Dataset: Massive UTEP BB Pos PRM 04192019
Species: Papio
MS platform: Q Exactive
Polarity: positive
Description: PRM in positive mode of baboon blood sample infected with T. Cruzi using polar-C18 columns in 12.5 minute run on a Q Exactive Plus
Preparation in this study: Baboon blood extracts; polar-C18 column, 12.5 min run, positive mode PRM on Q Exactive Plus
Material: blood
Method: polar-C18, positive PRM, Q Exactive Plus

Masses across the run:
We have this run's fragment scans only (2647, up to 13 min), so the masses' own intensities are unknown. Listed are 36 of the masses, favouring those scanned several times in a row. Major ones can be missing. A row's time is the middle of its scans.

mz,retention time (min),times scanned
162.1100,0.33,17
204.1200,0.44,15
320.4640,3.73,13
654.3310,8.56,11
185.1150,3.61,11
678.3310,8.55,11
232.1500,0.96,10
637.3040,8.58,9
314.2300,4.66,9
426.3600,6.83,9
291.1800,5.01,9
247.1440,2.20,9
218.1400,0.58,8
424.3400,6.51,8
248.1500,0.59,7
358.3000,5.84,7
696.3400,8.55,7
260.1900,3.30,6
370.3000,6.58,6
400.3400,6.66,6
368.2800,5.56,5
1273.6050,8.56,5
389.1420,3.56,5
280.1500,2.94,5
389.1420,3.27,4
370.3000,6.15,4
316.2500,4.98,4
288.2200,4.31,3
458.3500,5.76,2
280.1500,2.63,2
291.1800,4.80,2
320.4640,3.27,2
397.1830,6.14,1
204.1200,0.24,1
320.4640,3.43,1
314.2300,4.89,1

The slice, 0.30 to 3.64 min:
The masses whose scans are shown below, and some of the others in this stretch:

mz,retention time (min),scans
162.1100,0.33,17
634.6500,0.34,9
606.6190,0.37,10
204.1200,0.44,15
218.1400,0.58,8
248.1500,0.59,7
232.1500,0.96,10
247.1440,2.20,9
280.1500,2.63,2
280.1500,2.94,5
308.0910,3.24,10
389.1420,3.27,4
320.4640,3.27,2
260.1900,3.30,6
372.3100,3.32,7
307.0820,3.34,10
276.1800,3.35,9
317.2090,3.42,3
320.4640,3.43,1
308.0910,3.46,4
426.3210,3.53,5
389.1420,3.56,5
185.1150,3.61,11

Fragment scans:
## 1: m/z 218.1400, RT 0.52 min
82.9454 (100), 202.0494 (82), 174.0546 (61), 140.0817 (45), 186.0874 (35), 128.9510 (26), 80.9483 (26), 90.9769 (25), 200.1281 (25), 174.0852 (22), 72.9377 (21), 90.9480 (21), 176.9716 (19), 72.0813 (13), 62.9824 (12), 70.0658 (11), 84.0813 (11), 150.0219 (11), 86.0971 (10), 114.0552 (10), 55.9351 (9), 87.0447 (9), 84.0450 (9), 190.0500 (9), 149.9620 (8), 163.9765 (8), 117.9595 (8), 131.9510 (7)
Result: The ion is C10H20NO4+. A better scan would help confirm this. Some main peaks are unassigned, so the spectrum may be mixed.

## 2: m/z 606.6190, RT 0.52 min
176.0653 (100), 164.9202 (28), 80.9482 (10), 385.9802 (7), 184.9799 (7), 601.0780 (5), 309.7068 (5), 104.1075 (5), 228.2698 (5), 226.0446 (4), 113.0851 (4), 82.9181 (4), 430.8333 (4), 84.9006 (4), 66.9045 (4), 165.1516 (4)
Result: Reads as inorganic or metal-containing ion. A better scan would help confirm this. (p = 0.78)

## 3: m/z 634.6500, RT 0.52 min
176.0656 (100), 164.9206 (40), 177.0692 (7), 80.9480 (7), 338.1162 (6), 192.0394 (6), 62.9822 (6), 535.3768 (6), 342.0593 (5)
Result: Reads as inorganic or metal-containing ion. A better scan would help confirm this. (p = 0.78)

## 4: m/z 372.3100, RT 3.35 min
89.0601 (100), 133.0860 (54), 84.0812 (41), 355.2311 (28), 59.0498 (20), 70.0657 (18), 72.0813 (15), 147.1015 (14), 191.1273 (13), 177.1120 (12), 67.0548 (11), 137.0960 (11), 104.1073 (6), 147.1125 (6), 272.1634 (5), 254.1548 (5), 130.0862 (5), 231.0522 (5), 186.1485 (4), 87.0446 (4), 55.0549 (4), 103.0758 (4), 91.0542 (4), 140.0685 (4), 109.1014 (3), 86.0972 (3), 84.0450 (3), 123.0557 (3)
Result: Tentative composition C21H42NO4+. (p = 0.60).
Peak formulas, by exact mass: m/z 59.0498 C3H7O+; m/z 67.0548 C5H7+; m/z 70.0657 C4H8N+; m/z 72.0813 C4H10N+; m/z 84.0812 C5H10N+; m/z 87.0446 C4H7O2+; m/z 104.1073 C5H14NO+; m/z 130.0862 C6H12NO2+; m/z 137.0960 C9H13O+; m/z 147.1015 C7H15O3+; m/z 186.1485 C10H20NO2+; m/z 191.1273 C9H19O4+

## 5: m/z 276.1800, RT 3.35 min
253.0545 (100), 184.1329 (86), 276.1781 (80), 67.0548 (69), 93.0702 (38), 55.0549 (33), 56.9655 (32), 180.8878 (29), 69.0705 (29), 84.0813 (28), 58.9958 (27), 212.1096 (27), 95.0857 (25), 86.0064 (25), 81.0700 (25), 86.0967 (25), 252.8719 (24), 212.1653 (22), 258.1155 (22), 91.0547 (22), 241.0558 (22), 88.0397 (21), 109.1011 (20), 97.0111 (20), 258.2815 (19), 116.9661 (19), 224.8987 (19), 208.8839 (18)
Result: Ion C13H26NO5+, likely [M+H]+ of C13H25NO5; structure open. A better scan would help confirm this. (p = 0.90).
Peak formulas, by exact mass: m/z 55.0549 C4H7+; m/z 67.0548 C5H7+; m/z 69.0705 C5H9+; m/z 81.0700 C6H9+; m/z 84.0813 C5H10N+; m/z 86.0967 C5H12N+; m/z 88.0397 C3H6NO2+; m/z 91.0547 C7H7+; m/z 93.0702 C7H9+; m/z 95.0857 C7H11+; m/z 109.1011 C8H13+; m/z 184.1329 C10H18NO2+ loss of C3H8O3; m/z 212.1653 C12H22NO2+ loss of CH2O2 + H2O; m/z 276.1781 C13H26NO5+ precursor

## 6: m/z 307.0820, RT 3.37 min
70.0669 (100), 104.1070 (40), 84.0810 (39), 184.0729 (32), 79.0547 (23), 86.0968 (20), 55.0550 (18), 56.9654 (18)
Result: Fragments with one fitting formula: 104.1070 C5H14NO+, 86.0968 C5H12N+, 84.0810 C5H10N+, 79.0547 C6H7+, 55.0550 C4H7+.

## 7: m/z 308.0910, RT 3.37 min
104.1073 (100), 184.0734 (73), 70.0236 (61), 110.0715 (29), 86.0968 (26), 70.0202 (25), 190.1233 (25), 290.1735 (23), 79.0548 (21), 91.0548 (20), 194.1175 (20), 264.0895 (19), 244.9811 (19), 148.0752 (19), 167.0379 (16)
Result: Fragments with one fitting formula: 104.1073 C5H14NO+, 91.0548 C7H7+, 86.0968 C5H12N+, 79.0548 C6H7+.

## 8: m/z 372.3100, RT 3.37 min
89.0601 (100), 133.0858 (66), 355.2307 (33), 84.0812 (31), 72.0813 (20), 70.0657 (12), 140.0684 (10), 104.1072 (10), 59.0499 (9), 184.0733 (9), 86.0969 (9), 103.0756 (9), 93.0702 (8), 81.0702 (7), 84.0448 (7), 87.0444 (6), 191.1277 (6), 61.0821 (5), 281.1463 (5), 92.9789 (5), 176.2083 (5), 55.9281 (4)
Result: Tentative composition C21H42NO4+. (p = 0.60).
Peak formulas, by exact mass: m/z 59.0499 C3H7O+; m/z 70.0657 C4H8N+; m/z 72.0813 C4H10N+; m/z 81.0702 C6H9+; m/z 84.0448 C4H6NO+; m/z 84.0812 C5H10N+; m/z 86.0969 C5H12N+; m/z 87.0444 C4H7O2+; m/z 93.0702 C7H9+; m/z 103.0756 C5H11O2+; m/z 104.1072 C5H14NO+; m/z 191.1277 C9H19O4+

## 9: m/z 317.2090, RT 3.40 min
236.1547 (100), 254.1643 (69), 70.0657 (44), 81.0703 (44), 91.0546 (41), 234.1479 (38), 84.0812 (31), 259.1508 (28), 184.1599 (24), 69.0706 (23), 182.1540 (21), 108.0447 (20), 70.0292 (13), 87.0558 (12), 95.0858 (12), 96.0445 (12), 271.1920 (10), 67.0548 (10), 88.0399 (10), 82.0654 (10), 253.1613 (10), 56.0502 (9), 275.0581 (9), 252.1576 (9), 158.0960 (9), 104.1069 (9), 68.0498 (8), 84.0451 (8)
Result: Fragments with one fitting formula: 104.1069 C5H14NO+, 95.0858 C7H11+, 91.0546 C7H7+, 88.0399 C3H6NO2+, 87.0558 C3H7N2O+, 84.0812 C5H10N+, 84.0451 C4H6NO+, 82.0654 C5H8N+, 81.0703 C6H9+, 70.0657 C4H8N+, 70.0292 C3H4NO+, 69.0706 C5H9+, 68.0498 C4H6N+, 67.0548 C5H7+, 56.0502 C3H6N+.

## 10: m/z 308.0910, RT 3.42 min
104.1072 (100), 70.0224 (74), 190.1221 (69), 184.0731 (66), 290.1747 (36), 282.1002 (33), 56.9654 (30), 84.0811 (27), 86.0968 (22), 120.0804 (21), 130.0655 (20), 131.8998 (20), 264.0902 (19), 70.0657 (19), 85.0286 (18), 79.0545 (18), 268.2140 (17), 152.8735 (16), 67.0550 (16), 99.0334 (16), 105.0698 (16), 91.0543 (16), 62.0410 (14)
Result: Fragments with one fitting formula: 130.0655 C9H8N+, 104.1072 C5H14NO+, 91.0543 C7H7+, 86.0968 C5H12N+, 85.0286 C4H5O2+, 84.0811 C5H10N+, 79.0545 C6H7+, 70.0657 C4H8N+, 67.0550 C5H7+.

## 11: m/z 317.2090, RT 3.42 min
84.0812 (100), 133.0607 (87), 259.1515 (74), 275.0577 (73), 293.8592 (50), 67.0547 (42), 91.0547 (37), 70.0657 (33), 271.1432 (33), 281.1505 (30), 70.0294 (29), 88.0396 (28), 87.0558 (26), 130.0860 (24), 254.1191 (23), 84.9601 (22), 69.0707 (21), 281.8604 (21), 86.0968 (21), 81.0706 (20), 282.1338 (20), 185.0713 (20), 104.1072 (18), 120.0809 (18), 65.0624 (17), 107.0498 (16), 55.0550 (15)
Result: Fragments with one fitting formula: 104.1072 C5H14NO+, 91.0547 C7H7+, 88.0396 C3H6NO2+, 87.0558 C3H7N2O+, 86.0968 C5H12N+, 84.0812 C5H10N+, 81.0706 C6H9+, 70.0657 C4H8N+, 70.0294 C3H4NO+, 69.0707 C5H9+, 67.0547 C5H7+, 55.0550 C4H7+.

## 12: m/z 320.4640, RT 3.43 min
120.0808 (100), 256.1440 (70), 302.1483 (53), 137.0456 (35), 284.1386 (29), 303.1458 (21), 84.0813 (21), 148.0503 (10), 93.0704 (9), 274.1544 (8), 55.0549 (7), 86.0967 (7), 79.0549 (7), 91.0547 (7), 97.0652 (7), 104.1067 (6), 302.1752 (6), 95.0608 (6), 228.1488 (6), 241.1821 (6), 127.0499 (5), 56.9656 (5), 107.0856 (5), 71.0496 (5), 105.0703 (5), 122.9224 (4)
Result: Fragments with one fitting formula: 107.0856 C8H11+, 104.1067 C5H14NO+, 95.0608 C5H7N2+, 93.0704 C7H9+, 91.0547 C7H7+, 86.0967 C5H12N+, 84.0813 C5H10N+, 79.0549 C6H7+, 55.0549 C4H7+.

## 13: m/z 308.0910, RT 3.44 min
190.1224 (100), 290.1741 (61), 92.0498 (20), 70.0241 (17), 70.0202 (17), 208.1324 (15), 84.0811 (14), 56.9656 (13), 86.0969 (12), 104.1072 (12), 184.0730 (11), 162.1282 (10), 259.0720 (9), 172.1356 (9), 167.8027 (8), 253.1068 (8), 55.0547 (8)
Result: Tentative composition C17H11N5Na+. A better scan would help confirm this.

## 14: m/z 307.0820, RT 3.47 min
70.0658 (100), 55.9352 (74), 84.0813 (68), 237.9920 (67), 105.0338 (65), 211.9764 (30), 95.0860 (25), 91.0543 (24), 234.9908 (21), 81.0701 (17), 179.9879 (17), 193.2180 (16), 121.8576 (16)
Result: Tentative composition C16H11N4O3+. This spectrum alone may not be enough to confirm it.

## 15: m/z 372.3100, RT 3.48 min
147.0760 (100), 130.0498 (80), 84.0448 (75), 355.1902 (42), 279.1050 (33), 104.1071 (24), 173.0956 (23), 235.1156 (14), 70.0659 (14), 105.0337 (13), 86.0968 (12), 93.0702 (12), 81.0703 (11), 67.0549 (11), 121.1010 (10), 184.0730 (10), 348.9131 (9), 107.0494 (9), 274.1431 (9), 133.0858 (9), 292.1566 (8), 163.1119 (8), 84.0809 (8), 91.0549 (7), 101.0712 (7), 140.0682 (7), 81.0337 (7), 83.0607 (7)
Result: Tentative composition C21H42NO4+. This spectrum alone may not be enough to confirm it. (p = 0.71).
Peak formulas, by exact mass: m/z 67.0549 C5H7+; m/z 70.0659 C4H8N+; m/z 81.0337 C5H5O+; m/z 81.0703 C6H9+; m/z 84.0448 C4H6NO+; m/z 84.0809 C5H10N+; m/z 86.0968 C5H12N+; m/z 91.0549 C7H7+; m/z 93.0702 C7H9+; m/z 104.1071 C5H14NO+; m/z 105.0337 C7H5O+; m/z 107.0494 C7H7O+; m/z 121.1010 C9H13+; m/z 130.0498 C5H8NO3+; m/z 163.1119 C11H15O+; m/z 173.0956 C12H13O+

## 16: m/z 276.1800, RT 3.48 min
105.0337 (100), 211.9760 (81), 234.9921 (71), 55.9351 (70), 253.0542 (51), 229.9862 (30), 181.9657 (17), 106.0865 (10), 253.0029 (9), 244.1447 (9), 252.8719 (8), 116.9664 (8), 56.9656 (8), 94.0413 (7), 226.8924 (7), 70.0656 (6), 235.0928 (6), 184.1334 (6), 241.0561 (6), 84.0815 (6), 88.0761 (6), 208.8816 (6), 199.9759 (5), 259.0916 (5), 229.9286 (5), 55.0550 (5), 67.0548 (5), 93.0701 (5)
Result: The ion is C13H26NO5+. A better scan would help confirm this. Some main peaks are unassigned, so the spectrum may be mixed.

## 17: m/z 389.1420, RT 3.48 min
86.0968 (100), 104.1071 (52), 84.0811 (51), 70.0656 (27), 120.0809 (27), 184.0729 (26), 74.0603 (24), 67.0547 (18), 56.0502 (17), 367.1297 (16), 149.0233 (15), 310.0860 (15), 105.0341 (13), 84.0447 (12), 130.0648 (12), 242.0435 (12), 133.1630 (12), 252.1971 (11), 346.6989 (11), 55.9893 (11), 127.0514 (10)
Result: Fragments with one fitting formula: 120.0809 C8H10N+, 104.1071 C5H14NO+, 86.0968 C5H12N+, 84.0811 C5H10N+, 84.0447 C4H6NO+, 74.0603 C3H8NO+, 70.0656 C4H8N+, 67.0547 C5H7+, 56.0502 C3H6N+.

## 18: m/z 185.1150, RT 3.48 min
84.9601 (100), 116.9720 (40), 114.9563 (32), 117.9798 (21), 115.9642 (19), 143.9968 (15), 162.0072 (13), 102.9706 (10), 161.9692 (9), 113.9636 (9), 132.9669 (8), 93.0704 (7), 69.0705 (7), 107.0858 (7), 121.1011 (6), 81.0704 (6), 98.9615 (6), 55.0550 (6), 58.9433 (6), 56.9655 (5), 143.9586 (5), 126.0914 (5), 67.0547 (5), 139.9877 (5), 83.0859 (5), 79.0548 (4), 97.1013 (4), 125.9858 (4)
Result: Reads as inorganic or metal-containing ion. A better scan would help confirm this. (p = 0.78)

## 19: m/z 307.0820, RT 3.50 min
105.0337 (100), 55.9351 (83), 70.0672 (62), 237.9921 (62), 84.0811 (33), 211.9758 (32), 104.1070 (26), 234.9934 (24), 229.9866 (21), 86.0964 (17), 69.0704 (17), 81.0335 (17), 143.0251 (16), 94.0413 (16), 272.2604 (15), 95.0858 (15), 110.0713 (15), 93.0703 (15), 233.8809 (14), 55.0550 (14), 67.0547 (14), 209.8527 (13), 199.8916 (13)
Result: Fragments with one fitting formula: 104.1070 C5H14NO+, 95.0858 C7H11+, 93.0703 C7H9+, 86.0964 C5H12N+, 84.0811 C5H10N+, 69.0704 C5H9+, 67.0547 C5H7+, 55.0550 C4H7+.

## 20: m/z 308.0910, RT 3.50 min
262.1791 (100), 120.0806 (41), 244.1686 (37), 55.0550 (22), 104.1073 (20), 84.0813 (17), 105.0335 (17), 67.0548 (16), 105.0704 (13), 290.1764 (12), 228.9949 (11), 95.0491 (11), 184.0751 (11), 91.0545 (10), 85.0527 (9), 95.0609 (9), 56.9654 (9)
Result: Tentative composition C17H11N5Na+. A better scan would help confirm this.

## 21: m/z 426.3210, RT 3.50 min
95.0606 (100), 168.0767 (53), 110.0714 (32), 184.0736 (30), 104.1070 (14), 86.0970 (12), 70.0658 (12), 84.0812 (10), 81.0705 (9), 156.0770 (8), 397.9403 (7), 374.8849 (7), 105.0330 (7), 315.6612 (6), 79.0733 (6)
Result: Fragments with one fitting formula: 104.1070 C5H14NO+, 95.0606 C5H7N2+, 86.0970 C5H12N+, 84.0812 C5H10N+, 81.0705 C6H9+, 70.0658 C4H8N+.

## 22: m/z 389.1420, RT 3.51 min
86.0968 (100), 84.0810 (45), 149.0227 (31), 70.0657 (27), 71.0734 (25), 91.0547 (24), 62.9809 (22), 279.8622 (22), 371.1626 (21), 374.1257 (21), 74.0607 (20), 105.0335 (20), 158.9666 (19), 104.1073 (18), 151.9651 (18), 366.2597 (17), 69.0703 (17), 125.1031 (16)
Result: Fragments with one fitting formula: 104.1073 C5H14NO+, 91.0547 C7H7+, 86.0968 C5H12N+, 84.0810 C5H10N+, 74.0607 C3H8NO+, 70.0657 C4H8N+, 69.0703 C5H9+.

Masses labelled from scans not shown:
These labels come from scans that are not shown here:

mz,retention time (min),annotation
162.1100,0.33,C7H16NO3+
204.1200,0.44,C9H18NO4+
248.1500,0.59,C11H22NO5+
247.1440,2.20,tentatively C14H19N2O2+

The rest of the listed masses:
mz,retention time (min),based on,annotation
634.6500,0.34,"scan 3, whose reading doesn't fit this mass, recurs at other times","unassigned (perhaps background, or a peak's tail)"
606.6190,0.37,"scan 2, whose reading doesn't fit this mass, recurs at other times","unassigned (perhaps background, or a peak's tail)"
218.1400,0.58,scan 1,probably C10H20NO4+ (the spectrum may be mixed)
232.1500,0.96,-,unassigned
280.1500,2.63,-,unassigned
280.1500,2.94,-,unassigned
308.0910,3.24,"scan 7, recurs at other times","unassigned (perhaps background, or a peak's tail)"
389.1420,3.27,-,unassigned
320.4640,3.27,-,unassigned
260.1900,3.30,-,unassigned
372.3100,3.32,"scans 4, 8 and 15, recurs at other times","tentatively C21H42NO4+ (perhaps background, or a peak's tail)"
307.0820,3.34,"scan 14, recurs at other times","tentatively C16H11N4O3+ (perhaps background, or a peak's tail)"
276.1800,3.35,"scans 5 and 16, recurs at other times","probably C13H25NO5 [M+H]+ (perhaps background, or a peak's tail)"
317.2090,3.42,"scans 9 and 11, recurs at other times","unassigned (perhaps background, or a peak's tail)"
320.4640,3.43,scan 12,unassigned
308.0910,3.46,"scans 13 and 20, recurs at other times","tentatively C17H11N5Na+ (perhaps background, or a peak's tail)"
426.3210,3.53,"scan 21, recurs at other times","unassigned (perhaps background, or a peak's tail)"
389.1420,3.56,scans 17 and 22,unassigned
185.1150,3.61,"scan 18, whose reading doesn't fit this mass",unassigned